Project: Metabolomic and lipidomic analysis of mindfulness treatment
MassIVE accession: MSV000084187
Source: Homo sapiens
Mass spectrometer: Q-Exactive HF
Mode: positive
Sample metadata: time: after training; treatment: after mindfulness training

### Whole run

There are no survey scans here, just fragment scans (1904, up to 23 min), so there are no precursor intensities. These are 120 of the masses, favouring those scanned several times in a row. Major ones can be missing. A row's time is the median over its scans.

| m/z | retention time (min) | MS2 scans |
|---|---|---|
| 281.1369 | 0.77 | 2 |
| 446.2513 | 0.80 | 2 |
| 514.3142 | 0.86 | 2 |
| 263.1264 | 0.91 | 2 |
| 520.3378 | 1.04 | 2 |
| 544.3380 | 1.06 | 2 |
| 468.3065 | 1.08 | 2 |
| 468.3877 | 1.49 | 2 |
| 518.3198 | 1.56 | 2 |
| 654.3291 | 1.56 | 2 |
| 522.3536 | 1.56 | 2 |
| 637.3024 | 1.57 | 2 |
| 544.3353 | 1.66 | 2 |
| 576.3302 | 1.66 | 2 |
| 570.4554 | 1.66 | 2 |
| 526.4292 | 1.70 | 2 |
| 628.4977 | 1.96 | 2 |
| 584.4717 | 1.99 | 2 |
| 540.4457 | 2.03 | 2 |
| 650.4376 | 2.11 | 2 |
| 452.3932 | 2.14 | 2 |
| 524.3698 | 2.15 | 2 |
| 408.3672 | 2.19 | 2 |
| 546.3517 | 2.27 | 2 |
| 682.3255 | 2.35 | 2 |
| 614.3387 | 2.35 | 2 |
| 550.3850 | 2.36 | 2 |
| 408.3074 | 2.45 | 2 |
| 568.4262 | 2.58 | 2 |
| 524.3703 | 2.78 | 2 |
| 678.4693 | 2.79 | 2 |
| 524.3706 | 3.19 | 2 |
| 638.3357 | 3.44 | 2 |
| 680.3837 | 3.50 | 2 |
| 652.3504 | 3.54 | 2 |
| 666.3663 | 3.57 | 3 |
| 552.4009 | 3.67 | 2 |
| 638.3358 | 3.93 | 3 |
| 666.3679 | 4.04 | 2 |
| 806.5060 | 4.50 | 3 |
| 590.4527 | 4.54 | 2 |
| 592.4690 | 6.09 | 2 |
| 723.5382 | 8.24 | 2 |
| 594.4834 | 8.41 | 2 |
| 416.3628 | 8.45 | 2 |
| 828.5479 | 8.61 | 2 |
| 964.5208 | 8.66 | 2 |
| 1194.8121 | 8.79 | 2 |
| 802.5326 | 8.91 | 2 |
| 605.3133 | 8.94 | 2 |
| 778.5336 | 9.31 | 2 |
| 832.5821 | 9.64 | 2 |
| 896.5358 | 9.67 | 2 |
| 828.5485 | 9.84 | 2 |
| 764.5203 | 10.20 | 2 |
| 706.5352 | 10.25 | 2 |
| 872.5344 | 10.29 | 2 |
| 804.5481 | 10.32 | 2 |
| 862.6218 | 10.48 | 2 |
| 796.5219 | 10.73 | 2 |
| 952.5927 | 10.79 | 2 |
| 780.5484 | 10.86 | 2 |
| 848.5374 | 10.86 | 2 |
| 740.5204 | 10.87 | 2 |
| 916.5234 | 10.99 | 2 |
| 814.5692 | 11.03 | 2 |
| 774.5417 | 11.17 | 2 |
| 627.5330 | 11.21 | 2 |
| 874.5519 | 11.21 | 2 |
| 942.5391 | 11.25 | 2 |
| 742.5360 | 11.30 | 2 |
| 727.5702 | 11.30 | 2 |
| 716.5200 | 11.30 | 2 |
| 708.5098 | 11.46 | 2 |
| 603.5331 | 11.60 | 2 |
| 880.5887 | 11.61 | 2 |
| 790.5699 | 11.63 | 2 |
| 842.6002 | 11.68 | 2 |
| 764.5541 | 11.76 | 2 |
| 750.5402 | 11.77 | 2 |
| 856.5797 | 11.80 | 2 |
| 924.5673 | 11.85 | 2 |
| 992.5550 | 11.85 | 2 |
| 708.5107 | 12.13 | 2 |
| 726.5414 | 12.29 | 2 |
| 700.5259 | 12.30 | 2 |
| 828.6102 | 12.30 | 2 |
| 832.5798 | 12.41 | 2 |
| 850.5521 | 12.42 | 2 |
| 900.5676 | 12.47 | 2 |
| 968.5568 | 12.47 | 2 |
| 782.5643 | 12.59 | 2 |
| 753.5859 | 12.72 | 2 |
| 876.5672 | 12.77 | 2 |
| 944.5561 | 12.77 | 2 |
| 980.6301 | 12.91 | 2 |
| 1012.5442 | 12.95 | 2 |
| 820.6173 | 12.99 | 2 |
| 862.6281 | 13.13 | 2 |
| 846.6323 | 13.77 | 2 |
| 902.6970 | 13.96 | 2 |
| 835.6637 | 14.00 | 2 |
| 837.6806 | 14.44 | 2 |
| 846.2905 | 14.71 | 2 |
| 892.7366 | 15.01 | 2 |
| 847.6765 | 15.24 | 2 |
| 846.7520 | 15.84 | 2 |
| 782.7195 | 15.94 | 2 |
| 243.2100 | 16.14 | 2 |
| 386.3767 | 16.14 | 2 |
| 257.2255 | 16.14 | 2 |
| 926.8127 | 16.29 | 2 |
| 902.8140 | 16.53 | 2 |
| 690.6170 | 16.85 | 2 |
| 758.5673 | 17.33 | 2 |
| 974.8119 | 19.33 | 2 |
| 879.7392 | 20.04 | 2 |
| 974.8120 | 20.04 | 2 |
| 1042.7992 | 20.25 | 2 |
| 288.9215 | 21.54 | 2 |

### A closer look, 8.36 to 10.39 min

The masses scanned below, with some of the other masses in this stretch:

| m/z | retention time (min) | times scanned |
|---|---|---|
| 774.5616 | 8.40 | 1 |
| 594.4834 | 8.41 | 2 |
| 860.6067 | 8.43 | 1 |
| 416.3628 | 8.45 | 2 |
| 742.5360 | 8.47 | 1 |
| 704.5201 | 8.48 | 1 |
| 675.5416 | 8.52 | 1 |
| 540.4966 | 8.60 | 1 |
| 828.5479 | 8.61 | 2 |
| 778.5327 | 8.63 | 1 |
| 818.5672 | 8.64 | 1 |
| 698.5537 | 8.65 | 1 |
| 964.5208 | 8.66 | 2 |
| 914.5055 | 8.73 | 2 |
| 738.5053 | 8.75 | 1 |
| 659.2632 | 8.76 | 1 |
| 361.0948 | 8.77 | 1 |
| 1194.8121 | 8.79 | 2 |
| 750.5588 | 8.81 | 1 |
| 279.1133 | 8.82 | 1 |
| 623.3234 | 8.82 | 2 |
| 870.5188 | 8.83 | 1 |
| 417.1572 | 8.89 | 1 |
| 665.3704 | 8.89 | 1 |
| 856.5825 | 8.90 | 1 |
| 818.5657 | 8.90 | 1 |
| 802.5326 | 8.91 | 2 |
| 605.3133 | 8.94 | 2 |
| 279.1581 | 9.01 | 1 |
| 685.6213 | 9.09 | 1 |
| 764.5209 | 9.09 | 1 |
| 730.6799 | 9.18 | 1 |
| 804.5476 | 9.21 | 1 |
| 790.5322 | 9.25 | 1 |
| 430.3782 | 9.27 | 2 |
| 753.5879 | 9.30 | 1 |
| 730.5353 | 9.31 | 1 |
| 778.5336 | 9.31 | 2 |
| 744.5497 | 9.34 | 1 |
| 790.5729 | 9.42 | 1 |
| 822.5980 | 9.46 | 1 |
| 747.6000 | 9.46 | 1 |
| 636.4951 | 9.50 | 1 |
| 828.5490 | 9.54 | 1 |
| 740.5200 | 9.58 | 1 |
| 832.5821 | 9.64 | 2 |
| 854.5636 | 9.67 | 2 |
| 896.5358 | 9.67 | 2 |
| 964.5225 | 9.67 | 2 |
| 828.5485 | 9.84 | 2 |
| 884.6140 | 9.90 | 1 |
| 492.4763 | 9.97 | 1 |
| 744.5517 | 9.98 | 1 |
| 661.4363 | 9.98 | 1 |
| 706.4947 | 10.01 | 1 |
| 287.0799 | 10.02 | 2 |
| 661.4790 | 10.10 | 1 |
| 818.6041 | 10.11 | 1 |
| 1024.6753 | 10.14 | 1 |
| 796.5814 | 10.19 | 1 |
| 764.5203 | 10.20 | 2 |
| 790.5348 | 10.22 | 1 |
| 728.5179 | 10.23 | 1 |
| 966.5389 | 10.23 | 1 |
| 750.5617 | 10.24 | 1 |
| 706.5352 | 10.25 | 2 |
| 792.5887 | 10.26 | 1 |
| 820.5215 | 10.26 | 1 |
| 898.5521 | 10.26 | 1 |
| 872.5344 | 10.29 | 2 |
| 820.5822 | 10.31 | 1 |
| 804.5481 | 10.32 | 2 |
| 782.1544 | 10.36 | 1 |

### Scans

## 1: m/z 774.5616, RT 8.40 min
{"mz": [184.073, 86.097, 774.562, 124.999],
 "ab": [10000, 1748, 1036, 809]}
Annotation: The ion is C42H81NO9P+.
Peak assignments:
- 774.562: C42H81NO9P+ precursor
- 184.073: C5H15NO4P+
- 124.999: C2H6O4P+
- 86.097: C5H12N+

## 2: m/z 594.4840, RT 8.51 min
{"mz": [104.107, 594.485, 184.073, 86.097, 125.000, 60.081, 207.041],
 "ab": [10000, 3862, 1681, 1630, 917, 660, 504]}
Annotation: The ion is C32H69NO6P+.
Peak assignments:
- 594.485: C32H69NO6P+ precursor
- 207.041: C7H12O5P+
- 184.073: C5H15NO4P+
- 125.000: C2H6O4P+
- 104.107: C5H14NO+
- 86.097: C5H12N+
- 60.081: C3H10N+

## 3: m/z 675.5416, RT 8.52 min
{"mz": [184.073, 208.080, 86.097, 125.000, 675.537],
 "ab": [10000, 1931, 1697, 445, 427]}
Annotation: Lipid: SM 32:1;O2 (C37H75N2O6P, [M+H]+).
Peak assignments:
- 675.537: C37H76N2O6P+ precursor
- 184.073: C5H15NO4P+
- 125.000: C2H6O4P+
- 86.097: C5H12N+

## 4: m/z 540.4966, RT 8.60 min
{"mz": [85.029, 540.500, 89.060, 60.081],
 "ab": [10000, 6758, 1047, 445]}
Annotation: The ion is C33H66NO4+.
Peak assignments:
- 540.500: C33H66NO4+ precursor
- 85.029: C4H5O2+
- 60.081: C3H10N+

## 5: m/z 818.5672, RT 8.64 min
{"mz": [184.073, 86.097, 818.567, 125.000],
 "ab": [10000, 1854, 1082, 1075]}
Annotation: The ion is C47H81NO8P+.
Peak assignments:
- 818.567: C47H81NO8P+ precursor
- 184.073: C5H15NO4P+
- 125.000: C2H6O4P+
- 86.097: C5H12N+

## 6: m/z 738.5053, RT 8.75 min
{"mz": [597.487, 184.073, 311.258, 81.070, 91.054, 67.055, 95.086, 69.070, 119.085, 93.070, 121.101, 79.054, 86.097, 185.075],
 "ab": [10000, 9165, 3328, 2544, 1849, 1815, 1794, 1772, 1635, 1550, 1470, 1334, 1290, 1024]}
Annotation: The ion is C41H73NO8P+.
Peak assignments:
- 311.258: C19H35O3+
- 184.073: C5H15NO4P+
- 121.101: C9H13+
- 119.085: C9H11+
- 95.086: C7H11+
- 93.070: C7H9+
- 91.054: C7H7+
- 86.097: C5H12N+
- 81.070: C6H9+
- 79.054: C6H7+
- 69.070: C5H9+
- 67.055: C5H7+

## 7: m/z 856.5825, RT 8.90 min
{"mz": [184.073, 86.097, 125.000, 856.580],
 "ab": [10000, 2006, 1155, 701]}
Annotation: [M+H]+ of PC 42:9, C50H82NO8P.
Peak assignments:
- 856.580: C50H83NO8P+ precursor
- 184.073: C5H15NO4P+
- 125.000: C2H6O4P+
- 86.097: C5H12N+

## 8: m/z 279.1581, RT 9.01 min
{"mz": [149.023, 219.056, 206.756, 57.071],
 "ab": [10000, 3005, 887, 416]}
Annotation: Best ion formula, uncertain: C16H23O4+. The call may need more than this one scan.
Peak assignments:
- 149.023: C8H5O3+ (loss of C8H18O)
- 57.071: C4H9+

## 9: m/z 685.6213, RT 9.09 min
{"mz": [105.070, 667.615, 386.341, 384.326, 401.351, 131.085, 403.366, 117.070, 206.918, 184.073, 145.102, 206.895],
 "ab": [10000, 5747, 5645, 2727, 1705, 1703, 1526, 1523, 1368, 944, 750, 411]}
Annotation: C44H81N2O3+; most likely C44H80N2O3 as [M+H]+. No structure assigned. Likely class: Fatty Acyls.
Peak assignments:
- 667.615: C44H79N2O2+ (loss of H2O)
- 386.341: C26H44NO+
- 384.326: C26H42NO+
- 145.102: C11H13+
- 131.085: C10H11+
- 117.070: C9H9+
- 105.070: C8H9+

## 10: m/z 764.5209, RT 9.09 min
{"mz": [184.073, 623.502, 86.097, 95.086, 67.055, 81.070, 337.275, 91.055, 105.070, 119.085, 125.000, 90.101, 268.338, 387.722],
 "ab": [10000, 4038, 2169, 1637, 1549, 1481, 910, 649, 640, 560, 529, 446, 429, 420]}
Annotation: The ion is C43H75NO8P+. Likely class: Glycerophospholipids.
Peak assignments:
- 337.275: C21H37O3+
- 184.073: C5H15NO4P+
- 125.000: C2H6O4P+
- 119.085: C9H11+
- 105.070: C8H9+
- 95.086: C7H11+
- 91.055: C7H7+
- 86.097: C5H12N+
- 81.070: C6H9+
- 67.055: C5H7+

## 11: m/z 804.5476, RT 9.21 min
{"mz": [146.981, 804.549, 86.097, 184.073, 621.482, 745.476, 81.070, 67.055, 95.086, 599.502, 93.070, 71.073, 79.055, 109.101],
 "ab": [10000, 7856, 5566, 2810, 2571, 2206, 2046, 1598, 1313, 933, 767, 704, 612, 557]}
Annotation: C44H80NNaO8P+; most likely C44H80NO8P as [M+Na]+. No structure assigned.
Peak assignments:
- 804.549: C44H80NNaO8P+ precursor
- 745.476: C41H71NaO8P+ (loss of C3H9N)
- 146.981: C2H5NaO4P+
- 109.101: C8H13+
- 95.086: C7H11+
- 93.070: C7H9+
- 86.097: C5H12N+
- 81.070: C6H9+
- 79.055: C6H7+
- 67.055: C5H7+

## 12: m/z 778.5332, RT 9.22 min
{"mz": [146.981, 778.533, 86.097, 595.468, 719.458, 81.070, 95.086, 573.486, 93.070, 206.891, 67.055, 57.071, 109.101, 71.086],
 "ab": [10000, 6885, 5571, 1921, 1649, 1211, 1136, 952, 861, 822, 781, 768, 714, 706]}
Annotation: [M+Na]+ of PC 34:3, C42H78NO8P.
Peak assignments:
- 778.533: C42H78NNaO8P+ precursor
- 146.981: C2H5NaO4P+
- 109.101: C8H13+
- 95.086: C7H11+
- 93.070: C7H9+
- 86.097: C5H12N+
- 81.070: C6H9+
- 71.086: C5H11+
- 67.055: C5H7+
- 57.071: C4H9+

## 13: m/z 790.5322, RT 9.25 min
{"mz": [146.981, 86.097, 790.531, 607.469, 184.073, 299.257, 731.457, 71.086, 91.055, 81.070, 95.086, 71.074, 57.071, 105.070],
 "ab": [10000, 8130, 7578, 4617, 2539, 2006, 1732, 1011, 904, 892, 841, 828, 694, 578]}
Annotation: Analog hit: PC 36:4 | [M+Na]+ | delta -14.0157 | -CH2. That gives C43H78NO8P ([M+Na]+). The formula is firmer than the structure.
Peak assignments:
- 790.531: C43H78NNaO8P+ precursor
- 299.257: C18H35O3+
- 146.981: C2H5NaO4P+
- 105.070: C8H9+
- 95.086: C7H11+
- 91.055: C7H7+
- 86.097: C5H12N+
- 81.070: C6H9+
- 71.086: C5H11+
- 57.071: C4H9+

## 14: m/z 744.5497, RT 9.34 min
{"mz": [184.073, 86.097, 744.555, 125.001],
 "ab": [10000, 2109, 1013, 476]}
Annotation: The ion is C41H79NO8P+. Likely class: Glycerophospholipids.
Peak assignments:
- 744.555: C41H79NO8P+ precursor
- 184.073: C5H15NO4P+
- 125.001: C2H6O4P+
- 86.097: C5H12N+

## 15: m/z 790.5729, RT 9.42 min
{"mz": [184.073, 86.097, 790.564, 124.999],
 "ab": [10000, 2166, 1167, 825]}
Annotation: [M+H]+ of PC O-38:7, C46H80NO7P.
Peak assignments:
- 184.073: C5H15NO4P+
- 124.999: C2H6O4P+
- 86.097: C5H12N+

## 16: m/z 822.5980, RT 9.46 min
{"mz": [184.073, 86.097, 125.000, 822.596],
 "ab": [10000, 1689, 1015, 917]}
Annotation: The ion is C47H85NO8P+.
Peak assignments:
- 822.596: C47H85NO8P+ precursor
- 184.073: C5H15NO4P+
- 125.000: C2H6O4P+
- 86.097: C5H12N+

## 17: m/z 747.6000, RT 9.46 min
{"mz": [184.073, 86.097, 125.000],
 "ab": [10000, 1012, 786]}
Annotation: By mass alone: 86.097 C5H12N+. Formula candidates: C41H84N2O7P+ 0.30. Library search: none.

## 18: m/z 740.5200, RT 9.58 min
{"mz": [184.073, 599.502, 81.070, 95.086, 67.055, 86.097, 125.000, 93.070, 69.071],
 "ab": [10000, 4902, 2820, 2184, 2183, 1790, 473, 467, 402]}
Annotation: The ion is C41H75NO8P+.
Peak assignments:
- 599.502: C39H67O4+ (loss of C2H8NO4P)
- 184.073: C5H15NO4P+
- 125.000: C2H6O4P+
- 95.086: C7H11+
- 93.070: C7H9+
- 86.097: C5H12N+
- 81.070: C6H9+
- 69.071: C5H9+
- 67.055: C5H7+

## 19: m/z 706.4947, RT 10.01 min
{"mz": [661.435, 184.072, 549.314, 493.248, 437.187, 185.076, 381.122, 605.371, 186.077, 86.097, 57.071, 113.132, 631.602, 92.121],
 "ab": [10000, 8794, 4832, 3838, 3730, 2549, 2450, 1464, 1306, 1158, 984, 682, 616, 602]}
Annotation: By mass alone: 86.097 C5H12N+, 57.071 C4H9+. Formula: undetermined. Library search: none.

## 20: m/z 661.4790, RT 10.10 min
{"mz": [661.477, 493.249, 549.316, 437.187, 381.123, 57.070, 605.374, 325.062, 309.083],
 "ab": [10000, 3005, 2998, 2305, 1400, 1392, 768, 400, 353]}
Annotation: Best ion formula, uncertain: C41H66NaO5+. Another ion of the same compound would help confirm this.

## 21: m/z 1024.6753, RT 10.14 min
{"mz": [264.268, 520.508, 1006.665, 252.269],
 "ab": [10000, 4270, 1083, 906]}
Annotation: C52H98NO18+; most likely C52H97NO18 as [M+H]+. No structure assigned.
Peak assignments:
- 1006.665: C52H96NO17+ (loss of H2O)
- 264.268: C18H34N+
- 252.269: C17H34N+
Candidates for C52H97NO18 [M+H]+, with the chance of each:
- CCCCCCCCCCCCCC=CC(O)C(COC1OC(CO)C(OC2OC(CO)C(OC3OC(CO)C(O)C(O)C3O)C(O)C2O)C(O)C1O)NC(=O)CCCCCCCCCCCCCCC, p=0.29
- iGb3Cer d18:1/16:0, CCCCCCCCCCCCCC=CC(O)C(COC1OC(CO)C(OC2OC(CO)C(O)C(OC3OC(CO)C(O)C(O)C3O)C2O)C(O)C1O)NC(=O)CCCCCCCCCCCCCCC, p=0.09
- CCCCCCCCCCCCCC=CC(O)C(COC1OC(COC2OC(COC3OC(CO)C(O)C(O)C3O)C(O)C(O)C2O)C(O)C(O)C1O)NC(=O)CCCCCCCCCCCCCCC, p=0.05
- something else, p=0.57

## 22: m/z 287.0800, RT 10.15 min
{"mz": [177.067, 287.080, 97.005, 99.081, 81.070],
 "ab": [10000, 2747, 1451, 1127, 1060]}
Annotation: Tentatively CCC1(COP(C)(=O)OC)COP(C)(=O)OC1 or a related isomer (C9H20O6P2, [M+H]+).
Peak assignments:
- 287.080: C9H21O6P2+ precursor
- 177.067: C7H14O3P+ (loss of C2H7O3P)
- 99.081: C6H11O+ (loss of C3H10O5P2)
- 97.005: CH6O3P+ (loss of C8H15O3P)
- 81.070: C6H9+
Candidates for C9H20O6P2 [M+H]+, with the chance of each:
- CCC1(COP(C)(=O)OC)COP(C)(=O)OC1, p=0.48
- something else, p=0.52

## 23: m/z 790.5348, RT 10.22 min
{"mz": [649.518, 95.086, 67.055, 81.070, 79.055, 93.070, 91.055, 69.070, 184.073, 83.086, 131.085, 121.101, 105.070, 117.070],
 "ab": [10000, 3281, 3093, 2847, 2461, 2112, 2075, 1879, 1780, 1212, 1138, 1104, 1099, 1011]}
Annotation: The ion is C45H77NO8P+.
Peak assignments:
- 184.073: C5H15NO4P+
- 131.085: C10H11+
- 121.101: C9H13+
- 117.070: C9H9+
- 105.070: C8H9+
- 95.086: C7H11+
- 93.070: C7H9+
- 91.055: C7H7+
- 83.086: C6H11+
- 81.070: C6H9+
- 79.055: C6H7+
- 69.070: C5H9+
- 67.055: C5H7+

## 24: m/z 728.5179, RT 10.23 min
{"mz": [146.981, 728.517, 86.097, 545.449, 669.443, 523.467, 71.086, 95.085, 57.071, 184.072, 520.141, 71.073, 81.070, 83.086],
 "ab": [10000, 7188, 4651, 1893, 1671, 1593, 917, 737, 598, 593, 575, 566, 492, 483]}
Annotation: C38H76NNaO8P+; most likely C38H76NO8P as [M+Na]+. No structure assigned. Likely class: Glycerophospholipids.
Peak assignments:
- 728.517: C38H76NNaO8P+ precursor
- 146.981: C2H5NaO4P+
- 95.085: C7H11+
- 86.097: C5H12N+
- 83.086: C6H11+
- 81.070: C6H9+
- 71.086: C5H11+
- 57.071: C4H9+

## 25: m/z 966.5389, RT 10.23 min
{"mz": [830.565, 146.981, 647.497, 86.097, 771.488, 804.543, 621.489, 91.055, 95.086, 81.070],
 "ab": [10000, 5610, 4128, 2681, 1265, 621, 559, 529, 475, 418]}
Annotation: By mass alone: 91.055 C7H7+, 86.097 C5H12N+. Formula: undetermined. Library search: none.

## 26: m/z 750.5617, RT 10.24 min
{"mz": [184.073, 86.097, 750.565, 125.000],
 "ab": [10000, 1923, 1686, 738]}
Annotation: The ion is C40H81NO9P+.
Peak assignments:
- 750.565: C40H81NO9P+ precursor
- 184.073: C5H15NO4P+
- 125.000: C2H6O4P+
- 86.097: C5H12N+

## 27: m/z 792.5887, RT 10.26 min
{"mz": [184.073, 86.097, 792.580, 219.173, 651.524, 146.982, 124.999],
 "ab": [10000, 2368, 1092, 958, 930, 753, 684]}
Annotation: Probably PC O-38:6, C46H82NO7P, as [M+H]+.
Peak assignments:
- 184.073: C5H15NO4P+
- 124.999: C2H6O4P+
- 86.097: C5H12N+

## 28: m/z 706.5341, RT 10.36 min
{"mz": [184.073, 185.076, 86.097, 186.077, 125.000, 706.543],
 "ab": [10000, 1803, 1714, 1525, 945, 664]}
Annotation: Appears at about the same time as scan 24, and the two masses fit one molecule, C38H76NO8P, as [M+Na]+ there and [M+H]+ here. Fragments are those of a phosphatidylcholine. Mass fits PC 30:0, C38H76NO8P, as [M+H]+.
Peak assignments:
- 706.543: C38H77NO8P+ precursor
- 184.073: C5H15NO4P+
- 125.000: C2H6O4P+
- 86.097: C5H12N+

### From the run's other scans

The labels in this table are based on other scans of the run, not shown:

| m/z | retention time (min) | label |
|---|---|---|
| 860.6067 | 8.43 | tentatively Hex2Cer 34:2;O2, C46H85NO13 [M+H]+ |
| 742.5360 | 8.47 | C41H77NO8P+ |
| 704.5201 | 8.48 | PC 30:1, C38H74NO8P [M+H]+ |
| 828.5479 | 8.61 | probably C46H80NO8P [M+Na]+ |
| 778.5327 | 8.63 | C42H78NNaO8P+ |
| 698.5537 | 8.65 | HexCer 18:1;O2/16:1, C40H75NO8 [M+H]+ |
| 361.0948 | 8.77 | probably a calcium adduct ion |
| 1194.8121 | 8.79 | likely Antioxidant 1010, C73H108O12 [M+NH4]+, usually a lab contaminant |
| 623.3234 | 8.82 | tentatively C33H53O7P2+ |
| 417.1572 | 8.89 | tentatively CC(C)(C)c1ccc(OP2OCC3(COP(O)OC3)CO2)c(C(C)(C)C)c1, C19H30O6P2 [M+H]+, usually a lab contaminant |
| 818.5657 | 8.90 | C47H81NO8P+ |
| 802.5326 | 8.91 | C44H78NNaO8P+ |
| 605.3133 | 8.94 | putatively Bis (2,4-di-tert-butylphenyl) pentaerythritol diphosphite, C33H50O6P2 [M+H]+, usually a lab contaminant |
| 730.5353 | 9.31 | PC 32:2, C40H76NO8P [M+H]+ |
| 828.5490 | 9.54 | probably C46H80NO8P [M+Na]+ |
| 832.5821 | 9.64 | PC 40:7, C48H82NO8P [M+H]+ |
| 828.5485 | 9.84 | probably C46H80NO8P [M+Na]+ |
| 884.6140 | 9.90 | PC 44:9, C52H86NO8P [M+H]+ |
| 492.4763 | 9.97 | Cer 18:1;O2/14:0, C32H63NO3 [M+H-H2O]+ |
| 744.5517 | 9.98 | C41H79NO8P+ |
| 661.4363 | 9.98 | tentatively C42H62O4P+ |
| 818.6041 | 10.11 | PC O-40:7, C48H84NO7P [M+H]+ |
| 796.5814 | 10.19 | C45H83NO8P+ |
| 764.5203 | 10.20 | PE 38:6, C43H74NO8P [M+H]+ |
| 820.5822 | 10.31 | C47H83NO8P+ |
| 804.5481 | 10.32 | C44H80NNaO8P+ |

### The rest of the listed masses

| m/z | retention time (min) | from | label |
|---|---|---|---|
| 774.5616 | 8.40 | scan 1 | C42H81NO9P+ |
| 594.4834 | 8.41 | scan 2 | C32H69NO6P+ |
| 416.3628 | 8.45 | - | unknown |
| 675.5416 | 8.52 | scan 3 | SM 32:1;O2, C37H75N2O6P [M+H]+ |
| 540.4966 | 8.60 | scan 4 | C33H66NO4+ |
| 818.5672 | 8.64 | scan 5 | C47H81NO8P+ |
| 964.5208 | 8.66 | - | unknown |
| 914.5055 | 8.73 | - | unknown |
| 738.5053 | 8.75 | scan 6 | C41H73NO8P+ |
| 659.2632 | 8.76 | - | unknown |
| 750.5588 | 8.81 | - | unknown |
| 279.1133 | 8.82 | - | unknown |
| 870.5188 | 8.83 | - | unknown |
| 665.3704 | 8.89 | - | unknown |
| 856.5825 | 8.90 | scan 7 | PC 42:9, C50H82NO8P [M+H]+ |
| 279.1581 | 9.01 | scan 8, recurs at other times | tentatively C16H23O4+ (perhaps background, or a peak's tail) |
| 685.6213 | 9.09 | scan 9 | probably C44H80N2O3 [M+H]+ |
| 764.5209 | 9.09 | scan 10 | C43H75NO8P+ |
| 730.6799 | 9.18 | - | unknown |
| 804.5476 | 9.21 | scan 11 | probably C44H80NO8P [M+Na]+ |
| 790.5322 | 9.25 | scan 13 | probably C43H78NO8P [M+Na]+ |
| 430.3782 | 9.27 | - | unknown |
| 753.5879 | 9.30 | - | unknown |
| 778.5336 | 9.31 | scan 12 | PC 34:3, C42H78NO8P [M+Na]+ |
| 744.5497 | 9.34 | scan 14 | C41H79NO8P+ |
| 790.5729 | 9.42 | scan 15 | PC O-38:7, C46H80NO7P [M+H]+ |
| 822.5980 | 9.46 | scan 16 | C47H85NO8P+ |
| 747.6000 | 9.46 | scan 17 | unknown |
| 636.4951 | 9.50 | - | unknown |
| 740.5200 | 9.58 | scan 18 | C41H75NO8P+ |
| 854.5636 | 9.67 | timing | probably [M+Na]+ of the molecule that gives 832.5821 (PC 40:7) |
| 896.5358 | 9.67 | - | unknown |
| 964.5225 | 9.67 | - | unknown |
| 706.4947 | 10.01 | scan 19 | unknown |
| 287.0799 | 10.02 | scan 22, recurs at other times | tentatively CCC1(COP(C)(=O)OC)COP(C)(=O)OC1 or an isomer, C9H20O6P2 [M+H]+, usually a lab contaminant (perhaps background, or a peak's tail) |
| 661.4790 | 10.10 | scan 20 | tentatively C41H66NaO5+ |
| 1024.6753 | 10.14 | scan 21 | probably C52H97NO18 [M+H]+ |
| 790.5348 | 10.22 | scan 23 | C45H77NO8P+ |
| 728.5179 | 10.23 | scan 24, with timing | probably [M+Na]+ of the molecule that gives 706.5352 (PC 30:0) |
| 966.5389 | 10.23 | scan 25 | unknown |
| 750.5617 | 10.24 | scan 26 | C40H81NO9P+ |
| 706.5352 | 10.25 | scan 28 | PC 30:0, C38H76NO8P [M+H]+ |
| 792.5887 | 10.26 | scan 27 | likely PC O-38:6, C46H82NO7P [M+H]+ |
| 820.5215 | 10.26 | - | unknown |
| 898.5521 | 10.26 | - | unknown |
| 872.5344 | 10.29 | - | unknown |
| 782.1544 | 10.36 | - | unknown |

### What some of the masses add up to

- At 9.64 min, 2 masses probably come from one molecule, PC 40:7 (C48H82NO8P): 832.5821 [M+H]+ and 854.5636 [M+Na]+.
- At 10.25 min, 2 masses probably come from one molecule, PC 30:0 (C38H76NO8P): 706.5352 [M+H]+ and 728.5179 [M+Na]+.